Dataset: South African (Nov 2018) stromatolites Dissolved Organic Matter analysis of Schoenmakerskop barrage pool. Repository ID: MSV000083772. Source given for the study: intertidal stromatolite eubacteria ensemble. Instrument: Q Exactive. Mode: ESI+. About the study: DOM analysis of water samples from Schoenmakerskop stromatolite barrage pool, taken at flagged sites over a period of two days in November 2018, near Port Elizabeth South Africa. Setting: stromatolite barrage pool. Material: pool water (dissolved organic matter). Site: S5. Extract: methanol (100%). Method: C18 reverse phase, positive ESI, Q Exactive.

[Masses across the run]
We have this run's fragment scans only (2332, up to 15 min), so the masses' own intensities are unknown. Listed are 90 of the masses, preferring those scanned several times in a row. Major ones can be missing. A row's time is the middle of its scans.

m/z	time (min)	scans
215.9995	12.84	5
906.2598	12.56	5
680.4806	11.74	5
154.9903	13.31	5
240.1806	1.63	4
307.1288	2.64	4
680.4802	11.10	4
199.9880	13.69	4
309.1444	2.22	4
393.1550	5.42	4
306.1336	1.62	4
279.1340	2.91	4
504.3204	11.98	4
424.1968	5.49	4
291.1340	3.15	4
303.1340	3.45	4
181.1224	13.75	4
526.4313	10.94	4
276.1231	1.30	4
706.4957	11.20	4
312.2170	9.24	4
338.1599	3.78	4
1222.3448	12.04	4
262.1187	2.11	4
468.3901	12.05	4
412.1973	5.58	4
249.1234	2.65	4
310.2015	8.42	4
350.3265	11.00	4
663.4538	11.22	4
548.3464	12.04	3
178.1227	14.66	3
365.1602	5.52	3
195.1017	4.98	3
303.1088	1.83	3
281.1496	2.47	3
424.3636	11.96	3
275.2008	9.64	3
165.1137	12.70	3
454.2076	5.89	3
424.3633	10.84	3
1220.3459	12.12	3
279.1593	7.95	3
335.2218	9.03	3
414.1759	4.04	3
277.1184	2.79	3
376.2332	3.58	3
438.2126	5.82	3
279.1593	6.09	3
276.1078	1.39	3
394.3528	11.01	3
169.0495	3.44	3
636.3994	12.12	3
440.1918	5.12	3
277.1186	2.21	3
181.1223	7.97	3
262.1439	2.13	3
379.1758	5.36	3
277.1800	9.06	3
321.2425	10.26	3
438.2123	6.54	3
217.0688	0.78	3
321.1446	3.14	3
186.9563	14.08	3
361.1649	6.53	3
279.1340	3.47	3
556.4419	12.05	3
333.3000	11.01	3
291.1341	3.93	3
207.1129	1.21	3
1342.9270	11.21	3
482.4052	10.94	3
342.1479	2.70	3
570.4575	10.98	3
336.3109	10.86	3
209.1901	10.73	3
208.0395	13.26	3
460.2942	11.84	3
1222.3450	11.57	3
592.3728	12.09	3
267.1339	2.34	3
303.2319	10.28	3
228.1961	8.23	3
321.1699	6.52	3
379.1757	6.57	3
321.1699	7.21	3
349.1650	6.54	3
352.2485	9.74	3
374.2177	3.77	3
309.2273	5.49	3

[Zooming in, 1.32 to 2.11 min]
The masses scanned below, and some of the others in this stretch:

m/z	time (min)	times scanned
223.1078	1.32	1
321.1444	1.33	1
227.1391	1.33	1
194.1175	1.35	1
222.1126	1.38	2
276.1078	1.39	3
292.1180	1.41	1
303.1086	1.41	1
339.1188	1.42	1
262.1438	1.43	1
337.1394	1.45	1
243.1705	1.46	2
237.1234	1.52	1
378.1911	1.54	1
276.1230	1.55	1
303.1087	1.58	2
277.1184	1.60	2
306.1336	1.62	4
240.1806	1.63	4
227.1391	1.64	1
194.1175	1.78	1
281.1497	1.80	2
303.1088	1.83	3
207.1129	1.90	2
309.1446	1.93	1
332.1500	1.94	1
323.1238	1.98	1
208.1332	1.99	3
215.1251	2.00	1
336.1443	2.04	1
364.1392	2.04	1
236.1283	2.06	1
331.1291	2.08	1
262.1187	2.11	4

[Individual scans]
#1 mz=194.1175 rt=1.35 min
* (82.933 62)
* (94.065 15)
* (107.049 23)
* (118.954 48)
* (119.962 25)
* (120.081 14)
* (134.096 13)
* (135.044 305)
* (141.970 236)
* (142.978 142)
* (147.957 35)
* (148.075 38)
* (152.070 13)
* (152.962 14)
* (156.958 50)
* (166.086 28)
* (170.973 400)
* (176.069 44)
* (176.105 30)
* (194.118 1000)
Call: Composition C11H16NO2+; not identified further. A better scan would help confirm this.

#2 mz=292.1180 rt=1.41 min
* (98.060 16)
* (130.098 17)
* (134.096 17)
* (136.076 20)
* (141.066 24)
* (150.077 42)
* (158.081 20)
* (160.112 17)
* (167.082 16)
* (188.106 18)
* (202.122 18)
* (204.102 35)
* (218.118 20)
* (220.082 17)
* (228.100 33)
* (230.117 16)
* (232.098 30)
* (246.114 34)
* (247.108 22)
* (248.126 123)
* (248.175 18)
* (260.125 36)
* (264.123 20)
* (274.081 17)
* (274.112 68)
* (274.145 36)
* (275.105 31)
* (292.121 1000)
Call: Precursor loses CO to 264.123, C2H2O3 to 218.118. By mass alone: 167.082 C8H11N2O2+, 160.112 C11H14N+, 158.081 C7H12NO3+, 150.077 C6H8N5+, 141.066 C6H9N2O2+, 136.076 C8H10NO+, 134.096 C9H12N+, 130.098 C5H12N3O+, 98.060 C5H8NO+. Possible markers: 136.076 (tyrosine immonium).

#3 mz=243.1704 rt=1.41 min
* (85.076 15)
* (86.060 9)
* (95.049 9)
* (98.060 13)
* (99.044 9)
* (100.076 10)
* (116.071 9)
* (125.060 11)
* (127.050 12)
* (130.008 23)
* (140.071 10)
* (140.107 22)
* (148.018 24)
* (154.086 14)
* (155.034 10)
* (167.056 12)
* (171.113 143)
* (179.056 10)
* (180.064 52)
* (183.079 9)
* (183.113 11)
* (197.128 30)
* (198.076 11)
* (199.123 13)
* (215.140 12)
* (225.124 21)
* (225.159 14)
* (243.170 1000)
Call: Tentative composition C12H23N2O3+.
Assigned peaks: 85.076 C4H9N2+ (C8H14O3 lost); 86.060 C4H8NO+ (C8H15NO2 lost); 95.049 C6H7O+ (C6H16N2O2 lost); 98.060 C5H8NO+ (C7H15NO2 lost); 99.044 C5H7O2+ (C7H16N2O lost); 100.076 C5H10NO+ (C7H13NO2 lost); 116.071 C5H10NO2+ (C7H13NO lost); 125.060 C7H9O2+ (C5H14N2O lost); 127.050 C5H7N2O2+ (C7H16O lost); 140.071 C7H10NO2+ (C5H13NO lost); 140.107 C8H14NO+ (C4H9NO2 lost); 154.086 C8H12NO2+ (C4H11NO lost); 171.113 C8H15N2O2+ (C4H8O lost); 183.113 C9H15N2O2+ (C3H8O lost); 197.128 C10H17N2O2+ (C2H6O lost); 225.159 C12H21N2O2+ (H2O lost); 243.170 C12H23N2O3+ (precursor)

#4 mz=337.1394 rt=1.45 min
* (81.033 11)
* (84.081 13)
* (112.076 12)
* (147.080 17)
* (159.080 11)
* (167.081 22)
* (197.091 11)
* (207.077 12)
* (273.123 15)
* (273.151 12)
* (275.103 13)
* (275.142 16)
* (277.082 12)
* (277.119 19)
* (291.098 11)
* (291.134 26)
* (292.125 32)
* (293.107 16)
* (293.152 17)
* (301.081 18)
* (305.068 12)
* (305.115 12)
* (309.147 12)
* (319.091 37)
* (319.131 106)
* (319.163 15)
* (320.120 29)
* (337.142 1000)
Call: Precursor loses CH2O2 to 291.134, C2H6O to 291.098, C2H4O2 to 277.119, CH2O2 + H2O to 273.123. By mass alone: 167.081 C8H11N2O2+, 112.076 C6H10NO+, 84.081 C5H10N+, 81.033 C5H5O+.

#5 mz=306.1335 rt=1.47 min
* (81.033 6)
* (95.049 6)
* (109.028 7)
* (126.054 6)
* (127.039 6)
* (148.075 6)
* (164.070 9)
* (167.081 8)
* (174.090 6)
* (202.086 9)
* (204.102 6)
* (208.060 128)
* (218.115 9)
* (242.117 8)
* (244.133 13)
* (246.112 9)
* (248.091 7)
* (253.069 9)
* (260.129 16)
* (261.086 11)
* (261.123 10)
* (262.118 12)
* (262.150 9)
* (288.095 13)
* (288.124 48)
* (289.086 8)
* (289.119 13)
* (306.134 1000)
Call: Ion C16H20NO5+, likely [M+H]+ of C16H19NO5; structure open.
Assigned peaks: 81.033 C5H5O+; 95.049 C6H7O+; 109.028 C6H5O2+ (C10H15NO3 lost); 126.054 C6H8NO2+ (C10H12O3 lost); 127.039 C6H7O3+ (C10H13NO2 lost); 148.075 C9H10NO+ (C7H10O4 lost); 164.070 C9H10NO2+ (C7H10O3 lost); 202.086 C12H12NO2+ (C4H8O3 lost); 204.102 C12H14NO2+ (C4H6O3 lost); 208.060 C10H10NO4+ (C6H10O lost); 242.117 C15H16NO2+ (CH2O2 + H2O lost); 244.133 C15H18NO2+ (CH2O3 lost); 246.112 C14H16NO3+ (C2H4O2 lost); 248.091 C13H14NO4+ (C3H6O lost); 260.129 C15H18NO3+ (CH2O2 lost); 288.124 C16H18NO4+ (H2O lost); 306.134 C16H20NO5+ (precursor)
Structure candidates for C16H19NO5 [M+H]+, most likely first: CCCCC1(O)CC(=O)OCc2c1cc1n(c2=O)CCC1=O (0.17); other (0.83)

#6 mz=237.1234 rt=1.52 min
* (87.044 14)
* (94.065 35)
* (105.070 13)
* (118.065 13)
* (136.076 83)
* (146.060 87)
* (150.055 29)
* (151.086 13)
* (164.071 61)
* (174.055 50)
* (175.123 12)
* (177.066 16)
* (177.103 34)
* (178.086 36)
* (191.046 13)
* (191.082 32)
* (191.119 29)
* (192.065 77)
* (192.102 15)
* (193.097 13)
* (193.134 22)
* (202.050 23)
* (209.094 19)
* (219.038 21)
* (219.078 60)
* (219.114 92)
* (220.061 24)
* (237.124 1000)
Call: Composition C12H17N2O3+; not identified further.
Assigned peaks: 87.044 C4H7O2+ (C8H10N2O lost); 94.065 C6H8N+ (C6H9NO3 lost); 105.070 C8H9+ (C4H8N2O3 lost); 118.065 C8H8N+ (C4H9NO3 lost); 136.076 C8H10NO+ (C4H7NO2 lost); 146.060 C9H8NO+ (C3H9NO2 lost); 150.055 C8H8NO2+ (C4H9NO lost); 151.086 C8H11N2O+ (C4H6O2 lost); 164.071 C9H10NO2+ (C3H7NO lost); 174.055 C10H8NO2+; 175.123 C11H15N2+ (CH2O3 lost); 177.066 C9H9N2O2+ (C3H8O lost); 177.103 C10H13N2O+ (C2H4O2 lost); 178.086 C10H12NO2+ (C2H5NO lost); 191.082 C10H11N2O2+ (C2H6O lost); 191.119 C11H15N2O+ (CH2O2 lost); 192.065 C10H10NO3+ (C2H7N lost); 192.102 C11H14NO2+ (CH3NO lost); 193.097 C10H13N2O2+ (C2H4O lost); 193.134 C11H17N2O+ (CO2 lost); 237.124 C12H17N2O3+ (precursor)

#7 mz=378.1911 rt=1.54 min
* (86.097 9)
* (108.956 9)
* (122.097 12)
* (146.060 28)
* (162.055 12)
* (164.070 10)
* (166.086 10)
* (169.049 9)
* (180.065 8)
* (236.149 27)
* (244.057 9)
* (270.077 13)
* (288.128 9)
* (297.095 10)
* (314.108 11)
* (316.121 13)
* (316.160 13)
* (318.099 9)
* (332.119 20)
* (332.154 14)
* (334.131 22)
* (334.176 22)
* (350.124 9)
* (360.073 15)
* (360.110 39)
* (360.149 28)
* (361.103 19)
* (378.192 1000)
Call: Tentative composition C20H28NO6+. A better scan would help confirm this.

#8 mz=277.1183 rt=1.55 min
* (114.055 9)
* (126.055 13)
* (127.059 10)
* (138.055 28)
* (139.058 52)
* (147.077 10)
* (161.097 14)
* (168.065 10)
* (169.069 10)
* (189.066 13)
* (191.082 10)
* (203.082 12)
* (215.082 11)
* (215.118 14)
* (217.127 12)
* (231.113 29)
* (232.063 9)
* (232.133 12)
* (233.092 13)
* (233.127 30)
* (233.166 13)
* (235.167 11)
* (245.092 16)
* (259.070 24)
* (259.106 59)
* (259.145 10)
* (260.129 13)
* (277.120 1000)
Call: Precursor loses CH4O to 245.092, CH2O2 to 231.113. By mass alone: 168.065 C8H10NO3+, 147.077 C5H11N2O3+, 138.055 C7H8NO2+, 126.055 C6H8NO2+, 114.055 C5H8NO2+.

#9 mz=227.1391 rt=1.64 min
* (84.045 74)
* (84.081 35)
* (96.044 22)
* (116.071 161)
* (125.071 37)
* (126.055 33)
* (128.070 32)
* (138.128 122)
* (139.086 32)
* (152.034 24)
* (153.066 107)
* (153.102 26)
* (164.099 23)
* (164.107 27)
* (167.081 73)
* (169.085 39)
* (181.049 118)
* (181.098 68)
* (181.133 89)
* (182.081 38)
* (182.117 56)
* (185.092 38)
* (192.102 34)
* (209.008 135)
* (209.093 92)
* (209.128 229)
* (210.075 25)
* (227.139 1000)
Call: Ion C11H19N2O3+, likely [M+H]+ of C11H18N2O3; structure open.
Assigned peaks: 84.045 C4H6NO+ (C7H13NO2 lost); 84.081 C5H10N+ (C6H9NO3 lost); 96.044 C5H6NO+ (C6H13NO2 lost); 116.071 C5H10NO2+ (C6H9NO lost); 125.071 C6H9N2O+ (C5H10O2 lost); 126.055 C6H8NO2+ (C5H11NO lost); 128.070 C6H10NO2+ (C5H9NO lost); 138.128 C9H16N+ (C2H3NO3 lost); 139.086 C7H11N2O+ (C4H8O2 lost); 153.066 C7H9N2O2+ (C4H10O lost); 153.102 C8H13N2O+ (C3H6O2 lost); 164.107 C10H14NO+ (CH5NO2 lost); 167.081 C8H11N2O2+ (C3H8O lost); 169.085 C9H13O3+ (C2H6N2 lost); 181.098 C9H13N2O2+ (C2H6O lost); 181.133 C10H17N2O+ (CH2O2 lost); 182.081 C9H12NO3+ (C2H7N lost); 182.117 C10H16NO2+ (CH3NO lost); 185.092 C8H13N2O3+ (C3H6 lost); 192.102 C11H14NO2+ (H2O + NH3 lost); 209.128 C11H17N2O2+ (H2O lost); 227.139 C11H19N2O3+ (precursor)
Structure candidates for C11H18N2O3 [M+H]+, most likely first: 1-(piperidine-2-carbonyl)pyrrolidine-2-carboxylic acid, O=C(O)C1CCCN1C(=O)C1CCCCN1 (0.04); CCC(C)C1C(=O)N2CCCC2C(=O)N1O (0.03); cyclo(2-Hydroxy-Pro-Leu), CC(C)CC1NC(=O)C2(O)CCCN2C1=O (0.03); other (0.90)

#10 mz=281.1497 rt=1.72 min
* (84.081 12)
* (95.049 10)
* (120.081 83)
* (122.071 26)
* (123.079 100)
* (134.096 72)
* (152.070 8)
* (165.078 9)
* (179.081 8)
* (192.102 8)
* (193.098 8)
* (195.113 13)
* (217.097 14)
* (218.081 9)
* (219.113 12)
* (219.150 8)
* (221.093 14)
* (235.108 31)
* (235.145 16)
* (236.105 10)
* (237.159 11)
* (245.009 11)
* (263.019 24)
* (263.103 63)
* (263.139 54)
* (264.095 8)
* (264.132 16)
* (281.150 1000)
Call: Ion C14H21N2O4+, likely [M+H]+ of C14H20N2O4; structure open. Class: Carboxylic acids and derivatives.
Assigned peaks: 84.081 C5H10N+ (C9H11NO4 lost); 95.049 C6H7O+ (C8H14N2O3 lost); 120.081 C8H10N+ (C6H11NO4 lost); 134.096 C9H12N+ (C5H9NO4 lost); 152.070 C8H10NO2+ (C6H11NO2 lost); 179.081 C9H11N2O2+ (C5H10O2 lost); 192.102 C11H14NO2+ (C3H7NO2 lost); 195.113 C10H15N2O2+ (C4H6O2 lost); 217.097 C12H13N2O2+; 218.081 C12H12NO3+; 219.113 C12H15N2O2+ (C2H6O2 lost); 219.150 C13H19N2O+ (CH2O3 lost); 221.093 C11H13N2O3+ (C3H8O lost); 235.108 C12H15N2O3+ (C2H6O lost); 235.145 C13H19N2O2+ (CH2O2 lost); 236.105 C13H16O4+•; 237.159 C13H21N2O2+ (CO2 lost); 263.139 C14H19N2O3+ (H2O lost); 281.150 C14H21N2O4+ (precursor)
Structure candidates for C14H20N2O4 [M+H]+, most likely first: CNC(Cc1ccccc1)C(=O)NC(C(=O)O)C(C)O (0.13); 2-[[4-(dimethylamino)phenyl]methylamino]pentanedioic acid, CN(C)c1ccc(CNC(CCC(=O)O)C(=O)O)cc1 (0.06); other (0.81)

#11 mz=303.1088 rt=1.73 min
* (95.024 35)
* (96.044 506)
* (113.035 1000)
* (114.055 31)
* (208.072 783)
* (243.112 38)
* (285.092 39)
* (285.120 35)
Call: Candidate ion formulas, none certain: C14H15N4O4+, score 0.61. If right, neutral C14H14N4O4, [M+H]+. If C14H15N4O4+: peaks explained: 208.072 C9H10N3O3+, 113.035 C4H5N2O2+, 96.044 C5H6NO+.

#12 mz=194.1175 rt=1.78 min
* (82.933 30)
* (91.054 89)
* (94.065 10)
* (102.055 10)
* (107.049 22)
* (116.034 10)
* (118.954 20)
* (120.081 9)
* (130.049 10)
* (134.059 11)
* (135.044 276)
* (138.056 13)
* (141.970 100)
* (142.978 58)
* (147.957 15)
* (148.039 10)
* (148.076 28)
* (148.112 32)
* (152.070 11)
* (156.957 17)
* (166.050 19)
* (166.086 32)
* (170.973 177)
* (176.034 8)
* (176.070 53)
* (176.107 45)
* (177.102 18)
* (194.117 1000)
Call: Ion C11H16NO2+, likely [M+H]+ of C11H15NO2; structure open.
Assigned peaks: 91.054 C7H7+ (C4H9NO2 lost); 107.049 C7H7O+ (C4H9NO lost); 135.044 C8H7O2+ (C3H9N lost); 148.076 C9H10NO+ (C2H6O lost); 148.112 C10H14N+ (CH2O2 lost); 152.070 C8H10NO2+ (C3H6 lost); 166.086 C9H12NO2+ (C2H4 lost); 176.107 C11H14NO+ (H2O lost); 194.117 C11H16NO2+ (precursor)

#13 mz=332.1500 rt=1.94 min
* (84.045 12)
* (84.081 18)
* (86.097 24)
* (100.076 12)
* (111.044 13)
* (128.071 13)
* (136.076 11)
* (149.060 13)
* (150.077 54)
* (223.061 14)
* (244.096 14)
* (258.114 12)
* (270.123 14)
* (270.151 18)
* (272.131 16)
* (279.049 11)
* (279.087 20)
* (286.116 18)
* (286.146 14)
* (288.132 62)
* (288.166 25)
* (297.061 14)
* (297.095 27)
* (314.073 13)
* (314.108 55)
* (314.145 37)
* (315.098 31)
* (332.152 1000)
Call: By mass alone: 150.077 C6H8N5+, 136.076 C8H10NO+, 128.071 C6H10NO2+, 111.044 C6H7O2+, 100.076 C5H10NO+, 86.097 C5H12N+, 84.081 C5H10N+, 84.045 C4H6NO+. Possible markers: 136.076 (tyrosine immonium), 86.097 (leucine or isoleucine immonium), 84.081 (lysine or pipecolate immonium).

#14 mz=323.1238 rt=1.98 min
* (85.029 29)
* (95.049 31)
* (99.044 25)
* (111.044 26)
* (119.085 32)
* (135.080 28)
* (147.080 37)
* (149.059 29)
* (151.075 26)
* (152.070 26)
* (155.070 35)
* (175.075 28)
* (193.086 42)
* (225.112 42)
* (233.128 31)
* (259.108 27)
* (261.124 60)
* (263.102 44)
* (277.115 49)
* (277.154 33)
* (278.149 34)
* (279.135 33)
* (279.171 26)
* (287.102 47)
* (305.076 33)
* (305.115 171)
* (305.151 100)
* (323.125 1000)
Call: Ion C15H19N2O6+, likely [M+H]+ of C15H18N2O6; structure open.
Assigned peaks: 85.029 C4H5O2+; 95.049 C6H7O+; 99.044 C5H7O2+; 111.044 C6H7O2+; 119.085 C9H11+; 135.080 C9H11O+ (C6H8N2O5 lost); 147.080 C10H11O+ (C5H8N2O5 lost); 149.059 C9H9O2+ (C6H10N2O4 lost); 151.075 C9H11O2+ (C6H8N2O4 lost); 152.070 C8H10NO2+ (C7H9NO4 lost); 155.070 C8H11O3+ (C7H8N2O3 lost); 175.075 C11H11O2+ (C4H8N2O4 lost); 193.086 C11H13O3+ (C4H6N2O3 lost); 225.112 C12H17O4+ (C3H2N2O2 lost); 233.128 C13H17N2O2+ (C2H2O4 lost); 259.108 C14H15N2O3+ (CH2O2 + H2O lost); 261.124 C14H17N2O3+ (CH2O3 lost); 263.102 C13H15N2O4+ (C2H4O2 lost); 279.135 C14H19N2O4+ (CO2 lost); 287.102 C15H15N2O4+ (2 H2O lost); 323.125 C15H19N2O6+ (precursor)

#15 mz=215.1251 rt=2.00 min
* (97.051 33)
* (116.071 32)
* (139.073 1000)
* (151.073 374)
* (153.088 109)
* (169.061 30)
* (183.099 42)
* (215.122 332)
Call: [M+H]+ of C7H14N6O2; a weak lead is 2-N,4-N-bis(methoxymethyl)-1,3,5-triazine-2,4,6-triamine, COCNc1nc(N)nc(NCOC)n1 or something close to it.
Assigned peaks: 183.099 C6H11N6O+ (CH4O lost)

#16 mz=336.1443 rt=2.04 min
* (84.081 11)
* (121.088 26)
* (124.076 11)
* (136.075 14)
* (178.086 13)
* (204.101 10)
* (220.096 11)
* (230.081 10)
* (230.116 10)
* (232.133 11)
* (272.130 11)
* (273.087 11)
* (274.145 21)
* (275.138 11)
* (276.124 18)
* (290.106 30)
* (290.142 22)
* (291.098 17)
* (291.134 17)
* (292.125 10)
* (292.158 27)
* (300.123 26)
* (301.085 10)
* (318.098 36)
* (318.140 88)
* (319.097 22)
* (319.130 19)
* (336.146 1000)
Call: Tentative composition C17H22NO6+. The call may need more than this one scan.

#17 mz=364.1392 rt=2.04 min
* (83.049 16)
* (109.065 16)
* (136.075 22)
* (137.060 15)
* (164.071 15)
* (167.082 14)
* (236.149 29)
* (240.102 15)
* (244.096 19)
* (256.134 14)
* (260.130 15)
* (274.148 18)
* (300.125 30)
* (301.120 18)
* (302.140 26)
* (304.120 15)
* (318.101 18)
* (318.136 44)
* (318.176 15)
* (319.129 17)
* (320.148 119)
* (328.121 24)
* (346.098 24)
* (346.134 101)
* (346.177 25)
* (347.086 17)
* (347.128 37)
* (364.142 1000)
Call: Precursor loses CO2 to 320.148. By mass alone: 137.060 C8H9O2+, 136.075 C8H10NO+, 109.065 C7H9O+, 83.049 C5H7O+. Possible markers: 136.075 (tyrosine immonium).

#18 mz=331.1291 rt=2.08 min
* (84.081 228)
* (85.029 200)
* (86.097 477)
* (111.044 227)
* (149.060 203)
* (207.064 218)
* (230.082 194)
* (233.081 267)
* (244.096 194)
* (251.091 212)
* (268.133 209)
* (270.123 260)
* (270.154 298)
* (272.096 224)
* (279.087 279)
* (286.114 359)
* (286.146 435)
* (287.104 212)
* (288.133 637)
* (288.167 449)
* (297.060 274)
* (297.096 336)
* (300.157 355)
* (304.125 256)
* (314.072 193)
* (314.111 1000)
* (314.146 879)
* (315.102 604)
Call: By mass alone: 111.044 C6H7O2+, 86.097 C5H12N+, 85.029 C4H5O2+, 84.081 C5H10N+. Possible markers: 86.097 (leucine or isoleucine immonium), 84.081 (lysine or pipecolate immonium).

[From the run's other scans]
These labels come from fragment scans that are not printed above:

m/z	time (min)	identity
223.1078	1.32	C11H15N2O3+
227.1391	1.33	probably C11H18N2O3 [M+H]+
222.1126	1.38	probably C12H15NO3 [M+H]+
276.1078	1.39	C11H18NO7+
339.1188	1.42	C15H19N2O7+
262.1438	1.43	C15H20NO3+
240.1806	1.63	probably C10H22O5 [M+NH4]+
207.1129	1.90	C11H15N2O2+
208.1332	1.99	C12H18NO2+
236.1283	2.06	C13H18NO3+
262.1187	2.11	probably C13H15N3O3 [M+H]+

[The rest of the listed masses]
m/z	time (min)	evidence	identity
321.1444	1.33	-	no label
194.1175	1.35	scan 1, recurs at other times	probably C11H16NO2+ (perhaps background, or a peak's tail)
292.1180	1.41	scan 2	no label
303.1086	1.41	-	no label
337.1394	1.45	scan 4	no label
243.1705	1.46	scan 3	tentatively C12H23N2O3+
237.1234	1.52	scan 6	C12H17N2O3+
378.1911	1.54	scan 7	tentatively C20H28NO6+
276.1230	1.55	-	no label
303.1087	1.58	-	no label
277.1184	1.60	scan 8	no label
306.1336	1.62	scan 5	probably C16H19NO5 [M+H]+
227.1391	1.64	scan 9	probably C11H18N2O3 [M+H]+
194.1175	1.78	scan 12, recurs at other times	probably C11H15NO2 [M+H]+ (perhaps background, or a peak's tail)
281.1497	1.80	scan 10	probably C14H20N2O4 [M+H]+
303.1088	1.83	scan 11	no label
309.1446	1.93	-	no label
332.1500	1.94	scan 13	no label
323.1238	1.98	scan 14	probably C15H18N2O6 [M+H]+
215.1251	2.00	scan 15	tentatively 2-N,4-N-bis(methoxymethyl)-1,3,5-triazine-2,4,6-triamine or an isomer, C7H14N6O2 [M+H]+, usually a lab contaminant
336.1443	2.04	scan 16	tentatively C17H22NO6+
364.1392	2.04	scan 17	no label
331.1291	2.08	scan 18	no label